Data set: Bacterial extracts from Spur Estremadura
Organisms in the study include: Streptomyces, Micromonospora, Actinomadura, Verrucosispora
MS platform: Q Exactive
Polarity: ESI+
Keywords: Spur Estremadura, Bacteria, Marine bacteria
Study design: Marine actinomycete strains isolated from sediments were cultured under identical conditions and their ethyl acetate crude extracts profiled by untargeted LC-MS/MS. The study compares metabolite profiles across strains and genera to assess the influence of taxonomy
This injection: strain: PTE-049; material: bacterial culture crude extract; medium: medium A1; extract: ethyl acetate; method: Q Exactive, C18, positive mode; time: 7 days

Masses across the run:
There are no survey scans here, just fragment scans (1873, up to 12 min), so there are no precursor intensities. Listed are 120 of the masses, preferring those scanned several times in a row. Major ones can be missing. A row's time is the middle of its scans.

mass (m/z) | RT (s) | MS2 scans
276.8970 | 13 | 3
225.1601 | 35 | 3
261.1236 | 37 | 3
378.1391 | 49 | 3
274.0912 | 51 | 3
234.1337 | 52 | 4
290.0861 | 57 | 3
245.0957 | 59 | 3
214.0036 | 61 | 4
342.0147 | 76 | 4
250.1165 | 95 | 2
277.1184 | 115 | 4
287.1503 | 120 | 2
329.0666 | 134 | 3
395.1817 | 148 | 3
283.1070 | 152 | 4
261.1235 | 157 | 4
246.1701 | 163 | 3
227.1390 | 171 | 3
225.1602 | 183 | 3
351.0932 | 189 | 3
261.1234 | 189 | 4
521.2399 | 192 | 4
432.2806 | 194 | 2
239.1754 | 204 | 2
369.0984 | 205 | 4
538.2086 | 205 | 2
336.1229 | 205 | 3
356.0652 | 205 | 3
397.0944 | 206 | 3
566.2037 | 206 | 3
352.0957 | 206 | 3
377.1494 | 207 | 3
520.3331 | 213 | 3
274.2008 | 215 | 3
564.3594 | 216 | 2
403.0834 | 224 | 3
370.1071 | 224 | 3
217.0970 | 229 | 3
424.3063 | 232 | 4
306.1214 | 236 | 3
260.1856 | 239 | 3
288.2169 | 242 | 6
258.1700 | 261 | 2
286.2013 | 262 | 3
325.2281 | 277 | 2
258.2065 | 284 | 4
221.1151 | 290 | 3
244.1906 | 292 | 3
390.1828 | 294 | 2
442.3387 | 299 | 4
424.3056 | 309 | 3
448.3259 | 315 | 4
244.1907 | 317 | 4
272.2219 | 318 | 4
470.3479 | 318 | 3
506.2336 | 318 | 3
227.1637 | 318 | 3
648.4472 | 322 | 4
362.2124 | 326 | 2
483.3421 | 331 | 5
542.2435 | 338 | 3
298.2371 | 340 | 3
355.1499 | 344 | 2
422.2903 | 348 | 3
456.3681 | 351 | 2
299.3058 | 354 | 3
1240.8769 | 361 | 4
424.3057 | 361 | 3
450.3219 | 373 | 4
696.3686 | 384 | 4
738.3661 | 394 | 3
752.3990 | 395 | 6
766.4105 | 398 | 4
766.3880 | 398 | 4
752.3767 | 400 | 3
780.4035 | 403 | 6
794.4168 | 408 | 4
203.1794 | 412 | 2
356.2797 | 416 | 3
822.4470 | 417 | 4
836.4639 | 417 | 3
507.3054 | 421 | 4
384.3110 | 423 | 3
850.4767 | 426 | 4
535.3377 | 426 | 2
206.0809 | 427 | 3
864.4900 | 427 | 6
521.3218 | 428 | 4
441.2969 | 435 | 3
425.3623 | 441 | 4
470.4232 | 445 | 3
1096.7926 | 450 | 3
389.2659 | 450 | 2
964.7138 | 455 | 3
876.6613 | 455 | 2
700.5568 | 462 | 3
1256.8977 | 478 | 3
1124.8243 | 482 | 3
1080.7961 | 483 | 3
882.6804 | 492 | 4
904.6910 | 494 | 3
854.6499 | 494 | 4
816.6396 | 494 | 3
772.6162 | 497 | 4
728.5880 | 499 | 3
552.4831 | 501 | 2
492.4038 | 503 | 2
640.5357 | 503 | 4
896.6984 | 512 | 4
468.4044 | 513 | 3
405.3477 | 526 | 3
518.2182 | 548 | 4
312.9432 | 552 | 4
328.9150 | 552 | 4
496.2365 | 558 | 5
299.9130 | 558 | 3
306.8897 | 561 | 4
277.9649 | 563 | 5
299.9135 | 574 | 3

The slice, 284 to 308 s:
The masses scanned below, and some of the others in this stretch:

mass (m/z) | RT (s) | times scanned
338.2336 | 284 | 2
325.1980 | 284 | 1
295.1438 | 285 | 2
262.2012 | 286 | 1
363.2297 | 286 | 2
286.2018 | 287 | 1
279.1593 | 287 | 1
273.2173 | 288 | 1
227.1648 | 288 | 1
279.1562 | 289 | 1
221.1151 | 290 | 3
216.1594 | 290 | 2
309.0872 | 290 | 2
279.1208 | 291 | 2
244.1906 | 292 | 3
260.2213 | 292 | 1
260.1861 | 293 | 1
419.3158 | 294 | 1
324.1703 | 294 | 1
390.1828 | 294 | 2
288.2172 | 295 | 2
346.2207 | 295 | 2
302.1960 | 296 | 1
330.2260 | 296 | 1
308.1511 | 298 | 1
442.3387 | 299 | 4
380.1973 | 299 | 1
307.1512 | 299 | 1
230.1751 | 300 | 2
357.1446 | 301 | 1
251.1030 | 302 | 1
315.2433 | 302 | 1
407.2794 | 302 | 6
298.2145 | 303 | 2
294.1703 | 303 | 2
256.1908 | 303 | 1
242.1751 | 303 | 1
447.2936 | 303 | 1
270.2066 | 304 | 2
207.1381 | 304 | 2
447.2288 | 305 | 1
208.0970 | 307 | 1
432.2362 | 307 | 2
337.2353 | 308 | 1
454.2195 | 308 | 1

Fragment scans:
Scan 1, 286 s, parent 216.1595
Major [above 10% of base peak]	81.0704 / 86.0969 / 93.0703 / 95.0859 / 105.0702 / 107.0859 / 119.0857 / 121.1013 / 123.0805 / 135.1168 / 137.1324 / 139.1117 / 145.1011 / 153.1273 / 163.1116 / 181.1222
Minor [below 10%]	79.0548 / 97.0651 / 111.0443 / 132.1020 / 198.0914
Ion C11H22NO3+, likely [M+NH4]+ of C11H18O3; structure open. Confidence 0.96.
Possible structures for C11H18O3 [M+NH4]+ (probability):
  5-(6-oxoheptyl)oxolan-2-one, CC(=O)CCCCCC1CCC(=O)O1: 0.30
  undecane-2,5,10-trione, CC(=O)CCCCC(=O)CCC(C)=O: 0.12
  CC(=O)CCCCC1OC(=O)CC1C (in silico): 0.04
  not listed: 0.54
Fragment ions:
  79.0548 C6H7+
  81.0704 C6H9+
  93.0703 C7H9+
  95.0859 C7H11+
  97.0651 C6H9O+
  105.0702 C8H9+
  107.0859 C8H11+
  111.0443 C6H7O2+
  119.0857 C9H11+
  121.1013 C9H13+
  123.0805 C8H11O+
  135.1168 C10H15+
  137.1324 C10H17+ loss of CH5NO3
  139.1117 C9H15O+ loss of C2H7NO2
  145.1011 C11H13+
  153.1273 C10H17O+ loss of CH5NO2
  163.1116 C11H15O+ loss of 2 H2O + NH3
  181.1222 C11H17O2+ loss of H2O + NH3

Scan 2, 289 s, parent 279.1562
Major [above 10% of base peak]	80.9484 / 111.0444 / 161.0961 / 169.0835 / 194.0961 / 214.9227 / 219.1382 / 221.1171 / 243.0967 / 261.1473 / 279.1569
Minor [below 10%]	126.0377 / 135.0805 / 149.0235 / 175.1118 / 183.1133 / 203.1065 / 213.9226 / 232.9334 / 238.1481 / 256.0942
Best ion formula, uncertain: C14H24NaO4+. Confidence 0.67.
Fragment ions:
  111.0444 C6H7O2+
  135.0805 C9H11O+
  161.0961 C11H13O+
  169.0835 C7H14NaO3+
  175.1118 C12H15O+
  219.1382 C14H19O2+
  261.1473 C14H22NaO3+ loss of H2O
  279.1569 C14H24NaO4+ precursor

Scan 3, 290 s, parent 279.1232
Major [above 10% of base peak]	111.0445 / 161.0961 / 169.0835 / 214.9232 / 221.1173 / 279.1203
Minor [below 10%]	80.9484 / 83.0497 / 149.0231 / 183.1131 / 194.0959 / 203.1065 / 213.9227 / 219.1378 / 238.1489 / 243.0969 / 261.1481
Best ion formula, uncertain: C15H19O5+.

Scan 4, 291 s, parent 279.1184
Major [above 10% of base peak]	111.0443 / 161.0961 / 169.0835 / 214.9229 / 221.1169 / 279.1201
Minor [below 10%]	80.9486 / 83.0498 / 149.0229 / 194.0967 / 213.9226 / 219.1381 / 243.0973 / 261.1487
Small ions: 111.0443 C6H7O2+, 83.0498 C5H7O+.

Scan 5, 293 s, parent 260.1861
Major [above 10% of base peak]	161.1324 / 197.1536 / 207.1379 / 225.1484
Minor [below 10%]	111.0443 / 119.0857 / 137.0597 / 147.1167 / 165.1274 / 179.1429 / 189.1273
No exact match. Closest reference: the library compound, CCCCCCC(O)CC=CC(=O)O ([M+CH3CN+H]+ 242.1751), shifted by +18.0106 (+H2O). That gives C13H26NO4+. The scaffold is a hypothesis.
Fragment ions:
  111.0443 C6H7O2+
  119.0857 C9H11+
  137.0597 C8H9O2+
  147.1167 C11H15+
  161.1324 C12H17+
  165.1274 C11H17O+
  179.1429 C12H19O+
  189.1273 C13H17O+
  197.1536 C12H21O2+ loss of CH5NO2
  207.1379 C13H19O2+ loss of 2 H2O + NH3
  225.1484 C13H21O3+ loss of H2O + NH3

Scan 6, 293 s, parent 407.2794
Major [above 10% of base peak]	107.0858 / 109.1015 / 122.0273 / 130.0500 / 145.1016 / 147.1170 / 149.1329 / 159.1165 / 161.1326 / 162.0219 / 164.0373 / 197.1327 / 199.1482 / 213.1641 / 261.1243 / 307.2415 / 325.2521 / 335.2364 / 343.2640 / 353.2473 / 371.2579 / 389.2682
Ion C24H39O5+, likely [M+H]+ of C24H38O5; structure open. Confidence 0.94. Class: Steroids and steroid derivatives.
Possible structures for C24H38O5 [M+H]+ (probability):
  3-alpha-7-beta-12-keto, CC(CCC(=O)O)C1CCC2C3C(O)CC4CC(O)CCC4(C)C3CC(=O)C12C: 0.13
  CC(CCC(=O)O)C1CCC2C3CCC4CC(O)CCC4(C)C3C(O)C(=O)C12C: 0.11
  3alpha,9alpha-Dihydroxy-11-oxo-5beta-cholan-24-oic Acid, CC(CCC(=O)O)C1CCC2C3CCC4CC(O)CCC4(C)C3(O)C(=O)CC12C: 0.05
  CC(CCC(=O)O)C1CC(=O)C2C3CCC4CC(O)CCC4(C)C3CC(O)C12C: 0.03
  not listed: 0.68
Fragment ions:
  107.0858 C8H11+
  109.1015 C8H13+
  145.1016 C11H13+
  147.1170 C11H15+
  149.1329 C11H17+
  159.1165 C12H15+
  161.1326 C12H17+
  197.1327 C15H17+
  199.1482 C15H19+
  213.1641 C16H21+
  307.2415 C23H31+
  325.2521 C23H33O+
  335.2364 C24H31O+
  343.2640 C23H35O2+ loss of CH2O2 + H2O
  353.2473 C24H33O2+ loss of 3 H2O
  371.2579 C24H35O3+ loss of 2 H2O
  389.2682 C24H37O4+ loss of H2O

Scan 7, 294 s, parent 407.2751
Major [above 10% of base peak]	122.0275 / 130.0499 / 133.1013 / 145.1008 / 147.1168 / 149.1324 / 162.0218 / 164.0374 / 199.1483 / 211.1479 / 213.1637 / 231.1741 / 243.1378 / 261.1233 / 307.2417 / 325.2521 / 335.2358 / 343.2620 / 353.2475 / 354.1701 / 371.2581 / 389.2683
Small ions: 149.1324 C11H17+, 147.1168 C11H15+, 145.1008 C11H13+, 133.1013 C10H13+, 130.0499 C5H8NO3+.

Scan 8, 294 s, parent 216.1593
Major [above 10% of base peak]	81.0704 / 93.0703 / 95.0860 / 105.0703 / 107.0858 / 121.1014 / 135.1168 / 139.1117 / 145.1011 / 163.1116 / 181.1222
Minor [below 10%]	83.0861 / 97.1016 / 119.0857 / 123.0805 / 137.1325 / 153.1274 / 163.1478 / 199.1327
Ion C11H22NO3+, likely [M+NH4]+ of C11H18O3; structure open. Confidence 0.96.
Possible structures for C11H18O3 [M+NH4]+ (probability):
  5-(6-oxoheptyl)oxolan-2-one, CC(=O)CCCCCC1CCC(=O)O1: 0.30
  undecane-2,5,10-trione, CC(=O)CCCCC(=O)CCC(C)=O: 0.12
  CC(=O)CCCCC1OC(=O)CC1C (in silico): 0.04
  not listed: 0.54
Fragment ions:
  81.0704 C6H9+
  83.0861 C6H11+
  93.0703 C7H9+
  95.0860 C7H11+
  97.1016 C7H13+
  105.0703 C8H9+
  107.0858 C8H11+
  119.0857 C9H11+
  121.1014 C9H13+
  123.0805 C8H11O+
  135.1168 C10H15+
  137.1325 C10H17+ loss of CH5NO3
  139.1117 C9H15O+ loss of C2H7NO2
  145.1011 C11H13+
  153.1274 C10H17O+ loss of CH5NO2
  163.1116 C11H15O+ loss of 2 H2O + NH3
  181.1222 C11H17O2+ loss of H2O + NH3
  199.1327 C11H19O3+ loss of NH3

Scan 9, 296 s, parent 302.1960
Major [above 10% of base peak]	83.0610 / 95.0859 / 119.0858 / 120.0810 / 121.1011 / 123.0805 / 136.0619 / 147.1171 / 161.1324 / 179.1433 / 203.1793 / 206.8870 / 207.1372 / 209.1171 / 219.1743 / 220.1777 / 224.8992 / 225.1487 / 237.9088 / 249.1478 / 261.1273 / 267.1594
Ion formula C15H28NO5+; adduct and structure open. Confidence 0.92.
Fragment ions:
  95.0859 C7H11+
  119.0858 C9H11+
  121.1011 C9H13+
  123.0805 C8H11O+
  147.1171 C11H15+
  161.1324 C12H17+
  179.1433 C12H19O+
  207.1372 C13H19O2+
  209.1171 C12H17O3+
  225.1487 C13H21O3+ loss of C2H7NO2
  249.1478 C15H21O3+ loss of 2 H2O + NH3
  267.1594 C15H23O4+ loss of H2O + NH3

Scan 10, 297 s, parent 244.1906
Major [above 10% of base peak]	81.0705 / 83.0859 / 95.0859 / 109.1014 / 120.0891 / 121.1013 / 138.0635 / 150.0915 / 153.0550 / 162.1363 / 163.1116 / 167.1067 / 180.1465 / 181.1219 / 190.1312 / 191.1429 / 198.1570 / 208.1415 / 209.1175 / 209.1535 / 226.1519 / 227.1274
Ion C13H26NO3+, likely [M+NH4]+ of C13H22O3; structure open.

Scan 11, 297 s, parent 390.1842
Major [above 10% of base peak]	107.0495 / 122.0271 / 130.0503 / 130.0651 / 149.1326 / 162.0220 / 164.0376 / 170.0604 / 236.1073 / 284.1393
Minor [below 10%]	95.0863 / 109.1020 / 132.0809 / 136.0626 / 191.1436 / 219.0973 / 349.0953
Tentative formulas, best first: C20H28N3O3S+ 0.68. Top candidate: [M+H]+ of C20H27N3O3S. Under C20H28N3O3S+: assigned ions: 284.1393 C16H18N3O2+, 191.1436 C13H19O+, 164.0376 C5H10NO3S+, 162.0220 C5H8NO3S+, 149.1326 C11H17+, 132.0809 C9H10N+, 130.0651 C9H8N+, 130.0503 C5H8NO3+, 122.0271 C3H8NO2S+, 109.1020 C8H13+, 107.0495 C7H7O+, 95.0863 C7H11+.

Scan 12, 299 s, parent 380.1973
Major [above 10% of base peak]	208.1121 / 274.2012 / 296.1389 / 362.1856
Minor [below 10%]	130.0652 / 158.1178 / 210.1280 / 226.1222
Ion C22H26N3O3+, likely [M+H]+ of C22H25N3O3; structure open. Confidence 0.78.
Fragment ions:
  130.0652 C9H8N+
  158.1178 C8H16NO2+
  208.1121 C15H14N+
  210.1280 C15H16N+
  226.1222 C15H16NO+
  296.1389 C17H18N3O2+ loss of C5H8O
  362.1856 C22H24N3O2+ loss of H2O

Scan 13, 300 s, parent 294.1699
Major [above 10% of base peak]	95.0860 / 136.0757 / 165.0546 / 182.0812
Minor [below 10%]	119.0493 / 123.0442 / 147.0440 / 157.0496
Ion formula C16H24NO4+; adduct and structure open. Confidence 1.00. Class: Carboxylic acids and derivatives.
Fragment ions:
  95.0860 C7H11+
  119.0493 C8H7O+
  123.0442 C7H7O2+
  136.0757 C8H10NO+
  147.0440 C9H7O2+
  157.0496 C7H9O4+
  165.0546 C9H9O3+
  182.0812 C9H12NO3+

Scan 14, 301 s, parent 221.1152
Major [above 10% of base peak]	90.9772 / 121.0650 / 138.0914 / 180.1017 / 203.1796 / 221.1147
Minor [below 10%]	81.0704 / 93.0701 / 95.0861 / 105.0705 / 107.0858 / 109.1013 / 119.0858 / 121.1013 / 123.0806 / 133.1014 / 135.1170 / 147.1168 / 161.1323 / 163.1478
This mass peaks at the same time as that of scan 1, and together they fit one molecule, C11H18O3, as [M+NH4]+ there and [M+Na]+ here. So this ion is probably C11H18NaO3+.

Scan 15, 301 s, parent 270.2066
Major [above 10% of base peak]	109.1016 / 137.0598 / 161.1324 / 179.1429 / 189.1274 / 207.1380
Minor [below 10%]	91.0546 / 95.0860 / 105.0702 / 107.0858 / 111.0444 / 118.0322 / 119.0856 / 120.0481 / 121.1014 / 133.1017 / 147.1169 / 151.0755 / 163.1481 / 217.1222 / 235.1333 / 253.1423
Ion C15H28NO3+, likely [M+NH4]+ of C15H24O3; structure open. Confidence 0.92.
Fragment ions:
  91.0546 C7H7+
  95.0860 C7H11+
  105.0702 C8H9+
  107.0858 C8H11+
  109.1016 C8H13+
  111.0444 C6H7O2+
  119.0856 C9H11+
  121.1014 C9H13+
  133.1017 C10H13+
  137.0598 C8H9O2+
  147.1169 C11H15+
  161.1324 C12H17+
  163.1481 C12H19+
  179.1429 C12H19O+ loss of C3H9NO2
  189.1274 C13H17O+
  207.1380 C13H19O2+

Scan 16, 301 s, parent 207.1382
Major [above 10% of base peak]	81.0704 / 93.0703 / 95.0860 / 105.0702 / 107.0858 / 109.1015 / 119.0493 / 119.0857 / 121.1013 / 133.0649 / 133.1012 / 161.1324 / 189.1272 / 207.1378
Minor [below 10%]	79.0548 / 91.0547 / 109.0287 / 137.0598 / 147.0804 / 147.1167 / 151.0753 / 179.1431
Ion formula C13H19O2+; adduct and structure open. Confidence 1.00.
Fragment ions:
  79.0548 C6H7+
  81.0704 C6H9+
  91.0547 C7H7+
  93.0703 C7H9+
  95.0860 C7H11+
  105.0702 C8H9+
  107.0858 C8H11+
  109.0287 C6H5O2+ loss of C7H14
  109.1015 C8H13+ loss of C5H6O2
  119.0493 C8H7O+ loss of C5H12O
  119.0857 C9H11+ loss of C4H8O2
  121.1013 C9H13+ loss of C4H6O2
  133.0649 C9H9O+ loss of C4H10O
  133.1012 C10H13+ loss of C3H6O2
  137.0598 C8H9O2+ loss of C5H10
  147.0804 C10H11O+ loss of C3H8O
  147.1167 C11H15+ loss of C2H4O2
  151.0753 C9H11O2+ loss of C4H8
  161.1324 C12H17+ loss of CH2O2
  179.1431 C12H19O+ loss of CO
  189.1272 C13H17O+ loss of H2O
  207.1378 C13H19O2+ precursor

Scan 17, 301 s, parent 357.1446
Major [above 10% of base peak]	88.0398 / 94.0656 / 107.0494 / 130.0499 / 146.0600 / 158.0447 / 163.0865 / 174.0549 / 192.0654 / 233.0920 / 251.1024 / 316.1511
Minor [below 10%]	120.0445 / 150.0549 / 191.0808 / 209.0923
Ion C19H21N2O5+, likely [M+H]+ of C19H20N2O5; structure open. Confidence 0.78.
Fragment ions:
  88.0398 C3H6NO2+
  94.0656 C6H8N+
  107.0494 C7H7O+
  120.0445 C7H6NO+
  130.0499 C5H8NO3+
  146.0600 C9H8NO+
  150.0549 C8H8NO2+
  158.0447 C6H8NO4+
  163.0865 C9H11N2O+
  174.0549 C10H8NO2+
  191.0808 C10H11N2O2+
  192.0654 C10H10NO3+
  209.0923 C10H13N2O3+
  233.0920 C12H13N2O3+
  251.1024 C12H15N2O4+

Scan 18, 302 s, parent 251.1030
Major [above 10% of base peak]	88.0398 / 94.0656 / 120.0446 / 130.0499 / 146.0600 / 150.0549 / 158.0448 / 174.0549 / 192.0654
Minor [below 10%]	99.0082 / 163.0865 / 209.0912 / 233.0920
Ion formula C12H15N2O4+; adduct and structure open. Confidence 1.00.
Fragment ions:
  88.0398 C3H6NO2+
  94.0656 C6H8N+
  99.0082 C4H3O3+
  120.0446 C7H6NO+
  130.0499 C5H8NO3+
  146.0600 C9H8NO+
  150.0549 C8H8NO2+
  158.0448 C6H8NO4+ loss of C6H7N
  163.0865 C9H11N2O+ loss of C3H4O3
  174.0549 C10H8NO2+ loss of C2H7NO2
  192.0654 C10H10NO3+ loss of C2H5NO
  209.0912 C10H13N2O3+ loss of C2H2O
  233.0920 C12H13N2O3+ loss of H2O

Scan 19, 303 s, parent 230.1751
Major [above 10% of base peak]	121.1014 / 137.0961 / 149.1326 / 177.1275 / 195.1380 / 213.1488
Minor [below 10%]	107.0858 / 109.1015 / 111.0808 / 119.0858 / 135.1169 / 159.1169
Level 3: related to the [M+NH4]+ ion of 2-((1S)-1-Hydroxypentyl)-4-methoxy-2,3-dihydropyran-6-one, CCCCC(O)C1CC(OC)=CC(=O)O1, with +CH2 -O (-1.9793 Da). Formula C12H20O3, [M+NH4]+. The formula is firmer than the structure.
Fragment ions:
  107.0858 C8H11+
  109.1015 C8H13+
  111.0808 C7H11O+
  119.0858 C9H11+
  121.1014 C9H13+
  135.1169 C10H15+
  137.0961 C9H13O+
  149.1326 C11H17+
  177.1275 C12H17O+ loss of 2 H2O + NH3
  195.1380 C12H19O2+ loss of H2O + NH3
  213.1488 C12H21O3+ loss of NH3

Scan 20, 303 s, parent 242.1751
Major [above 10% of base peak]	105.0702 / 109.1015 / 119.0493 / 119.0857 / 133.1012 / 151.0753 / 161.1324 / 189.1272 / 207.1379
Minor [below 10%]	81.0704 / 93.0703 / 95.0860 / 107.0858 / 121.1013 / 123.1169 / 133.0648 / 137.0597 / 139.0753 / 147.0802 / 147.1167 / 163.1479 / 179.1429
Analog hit: 2-(7-hydroxy-6-methyloctyl)-2H-furan-5-one | CC(O)C(C)CCCCCC1C=CC(=O)O1 | [M+NH4]+ | delta -2.0157 | -H2. Ion C13H24NO3+, neutral C13H20O3. Treat the relationship as a lead only.
Fragment ions:
  81.0704 C6H9+
  93.0703 C7H9+
  95.0860 C7H11+
  105.0702 C8H9+
  107.0858 C8H11+
  109.1015 C8H13+
  119.0493 C8H7O+
  119.0857 C9H11+
  121.1013 C9H13+
  123.1169 C9H15+
  133.0648 C9H9O+
  133.1012 C10H13+
  139.0753 C8H11O2+
  147.0802 C10H11O+
  147.1167 C11H15+
  161.1324 C12H17+
  163.1479 C12H19+ loss of CH5NO3
  189.1272 C13H17O+ loss of 2 H2O + NH3
  207.1379 C13H19O2+ loss of H2O + NH3

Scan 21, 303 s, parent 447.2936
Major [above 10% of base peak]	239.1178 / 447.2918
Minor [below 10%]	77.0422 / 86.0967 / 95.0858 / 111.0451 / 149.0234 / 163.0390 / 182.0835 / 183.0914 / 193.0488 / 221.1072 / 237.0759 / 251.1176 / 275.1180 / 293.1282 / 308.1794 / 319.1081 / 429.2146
Ion formula C21H44NaO8+; adduct and structure open. Another ion of the same compound would help confirm this.

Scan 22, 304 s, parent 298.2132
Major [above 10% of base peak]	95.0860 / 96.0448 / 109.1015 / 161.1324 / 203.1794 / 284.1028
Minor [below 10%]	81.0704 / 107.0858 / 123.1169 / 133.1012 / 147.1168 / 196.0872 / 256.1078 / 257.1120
Small ions: 161.1324 C12H17+, 147.1168 C11H15+, 133.1012 C10H13+, 109.1015 C8H13+, 107.0858 C8H11+, 96.0448 C5H6NO+, 95.0860 C7H11+, 81.0704 C6H9+.

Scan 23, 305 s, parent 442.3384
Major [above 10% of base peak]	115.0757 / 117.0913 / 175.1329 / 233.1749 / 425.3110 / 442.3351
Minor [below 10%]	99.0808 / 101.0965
[M+NH4]+ of C21H44O8, probably PPG (7), CC(O)COC(C)COC(C)COC(C)COC(C)COC(C)COC(C)CO. Confidence 0.76. Class: Organooxygen compounds.
Possible structures for C21H44O8 [M+NH4]+ (probability):
  PPG (7), CC(O)COC(C)COC(C)COC(C)COC(C)COC(C)COC(C)CO: 0.76
  CC(O)COCC(C)OCC(C)OCC(C)OCC(C)OCC(C)OCC(C)O: 0.04
  not listed: 0.20
Fragment ions:
  99.0808 C6H11O+
  101.0965 C6H13O+
  115.0757 C6H11O2+
  117.0913 C6H13O2+
  175.1329 C9H19O3+
  233.1749 C12H25O4+
  425.3110 C21H45O8+ loss of NH3
  442.3351 C21H48NO8+ precursor

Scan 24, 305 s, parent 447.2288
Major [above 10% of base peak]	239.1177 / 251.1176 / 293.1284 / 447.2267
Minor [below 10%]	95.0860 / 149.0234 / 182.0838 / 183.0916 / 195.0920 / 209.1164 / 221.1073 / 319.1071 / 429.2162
Small ions: 95.0860 C7H11+. Tentative formulas, best first: C27H31N2O4+ 0.46.

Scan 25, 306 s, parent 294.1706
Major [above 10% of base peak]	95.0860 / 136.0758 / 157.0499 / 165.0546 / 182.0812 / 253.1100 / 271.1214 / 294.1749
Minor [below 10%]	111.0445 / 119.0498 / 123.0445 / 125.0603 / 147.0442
Ion formula C16H24NO4+; adduct and structure open. Confidence 1.00.
Fragment ions:
  95.0860 C7H11+
  111.0445 C6H7O2+
  119.0498 C8H7O+
  123.0445 C7H7O2+
  125.0603 C7H9O2+
  136.0758 C8H10NO+
  147.0442 C9H7O2+
  157.0499 C7H9O4+
  165.0546 C9H9O3+
  182.0812 C9H12NO3+

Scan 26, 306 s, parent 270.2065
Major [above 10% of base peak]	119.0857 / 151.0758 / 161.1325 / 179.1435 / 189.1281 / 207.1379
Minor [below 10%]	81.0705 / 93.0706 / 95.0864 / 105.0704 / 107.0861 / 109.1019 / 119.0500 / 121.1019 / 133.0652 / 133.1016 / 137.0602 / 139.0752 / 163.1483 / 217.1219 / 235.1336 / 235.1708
Ion C15H28NO3+, likely [M+NH4]+ of C15H24O3; structure open. Confidence 0.92.
Fragment ions:
  81.0705 C6H9+
  93.0706 C7H9+
  95.0864 C7H11+
  105.0704 C8H9+
  107.0861 C8H11+
  109.1019 C8H13+
  119.0500 C8H7O+
  119.0857 C9H11+
  121.1019 C9H13+
  133.0652 C9H9O+
  133.1016 C10H13+
  137.0602 C8H9O2+
  139.0752 C8H11O2+
  161.1325 C12H17+
  163.1483 C12H19+
  179.1435 C12H19O+ loss of C3H9NO2
  189.1281 C13H17O+
  207.1379 C13H19O2+

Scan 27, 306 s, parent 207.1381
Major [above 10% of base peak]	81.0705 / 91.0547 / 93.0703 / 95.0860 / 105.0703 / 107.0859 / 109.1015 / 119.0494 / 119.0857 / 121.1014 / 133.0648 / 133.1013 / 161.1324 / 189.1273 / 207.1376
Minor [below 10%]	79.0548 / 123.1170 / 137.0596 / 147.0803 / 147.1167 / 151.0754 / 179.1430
Ion formula C13H19O2+; adduct and structure open. Confidence 1.00.
Fragment ions:
  79.0548 C6H7+
  81.0705 C6H9+
  91.0547 C7H7+
  93.0703 C7H9+
  95.0860 C7H11+
  105.0703 C8H9+
  107.0859 C8H11+
  109.1015 C8H13+ loss of C5H6O2
  119.0494 C8H7O+ loss of C5H12O
  119.0857 C9H11+ loss of C4H8O2
  121.1014 C9H13+ loss of C4H6O2
  123.1170 C9H15+ loss of C4H4O2
  133.0648 C9H9O+ loss of C4H10O
  133.1013 C10H13+ loss of C3H6O2
  137.0596 C8H9O2+ loss of C5H10
  147.0803 C10H11O+ loss of C3H8O
  147.1167 C11H15+ loss of C2H4O2
  151.0754 C9H11O2+ loss of C4H8
  161.1324 C12H17+ loss of CH2O2
  179.1430 C12H19O+ loss of CO
  189.1273 C13H17O+ loss of H2O
  207.1376 C13H19O2+ precursor

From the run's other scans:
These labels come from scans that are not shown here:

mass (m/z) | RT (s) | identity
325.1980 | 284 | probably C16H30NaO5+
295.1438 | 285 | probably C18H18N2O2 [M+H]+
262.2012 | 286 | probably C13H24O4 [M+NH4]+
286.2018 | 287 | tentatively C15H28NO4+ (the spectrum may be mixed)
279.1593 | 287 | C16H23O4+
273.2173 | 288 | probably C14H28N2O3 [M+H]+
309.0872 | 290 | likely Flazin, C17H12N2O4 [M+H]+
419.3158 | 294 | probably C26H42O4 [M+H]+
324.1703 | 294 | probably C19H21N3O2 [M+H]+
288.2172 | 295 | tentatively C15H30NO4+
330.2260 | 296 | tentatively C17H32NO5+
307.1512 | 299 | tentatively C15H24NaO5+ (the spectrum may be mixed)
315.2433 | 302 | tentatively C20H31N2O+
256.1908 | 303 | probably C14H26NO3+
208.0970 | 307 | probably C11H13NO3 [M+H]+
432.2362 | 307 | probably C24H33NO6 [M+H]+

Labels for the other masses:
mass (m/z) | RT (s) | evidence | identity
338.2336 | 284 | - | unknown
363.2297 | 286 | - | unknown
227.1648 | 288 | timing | probably [M+H-H2O]+ of the molecule that gives 262.2012 (C13H24O4)
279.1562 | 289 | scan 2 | tentatively C14H24NaO4+
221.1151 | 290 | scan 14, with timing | probably [M+Na]+ of the molecule that gives 216.1594 (C11H18O3)
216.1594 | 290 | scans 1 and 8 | probably C11H18O3 [M+NH4]+
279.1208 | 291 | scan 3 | tentatively C15H19O5+
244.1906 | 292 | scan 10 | probably C13H22O3 [M+NH4]+
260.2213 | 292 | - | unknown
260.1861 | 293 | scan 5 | C13H26NO4+
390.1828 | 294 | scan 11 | unknown
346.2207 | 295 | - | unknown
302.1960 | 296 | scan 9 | C15H28NO5+
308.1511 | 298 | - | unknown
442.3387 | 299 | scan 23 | likely PPG (7), C21H44O8 [M+NH4]+, usually a lab contaminant
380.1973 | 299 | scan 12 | probably C22H25N3O3 [M+H]+
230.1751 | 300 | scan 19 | probably C12H20O3 [M+NH4]+
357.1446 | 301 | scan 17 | probably C19H20N2O5 [M+H]+
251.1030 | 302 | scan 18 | C12H15N2O4+
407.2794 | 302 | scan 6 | probably C24H38O5 [M+H]+
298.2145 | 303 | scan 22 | unknown
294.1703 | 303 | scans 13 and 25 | C16H24NO4+
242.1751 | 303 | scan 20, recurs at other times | probably C13H20O3 [M+NH4]+ (perhaps background, or a peak's tail)
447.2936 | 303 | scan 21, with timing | probably [M+Na]+ of the molecule that gives 442.3387 (likely PPG (7)), usually a lab contaminant
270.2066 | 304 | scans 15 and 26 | probably C15H24O3 [M+NH4]+
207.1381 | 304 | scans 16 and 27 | C13H19O2+
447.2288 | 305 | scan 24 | unknown
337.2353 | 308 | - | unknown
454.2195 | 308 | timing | probably [M+Na]+ of the molecule that gives 432.2362 (C24H33NO6)

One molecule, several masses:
- At 286 s, 2 masses probably come from one molecule, C13H24O4: 262.2012 [M+NH4]+ and 227.1648 [M+H-H2O]+.
- At 290 s, 2 masses probably come from one molecule, C11H18O3: 216.1594 [M+NH4]+ and 221.1151 [M+Na]+.
- At 299 s, 2 masses probably come from one molecule, likely PPG (7) (C21H44O8), usually a lab contaminant: 442.3387 [M+NH4]+ and 447.2936 [M+Na]+.
- At 307 s, 2 masses probably come from one molecule, C24H33NO6: 432.2362 [M+H]+ and 454.2195 [M+Na]+.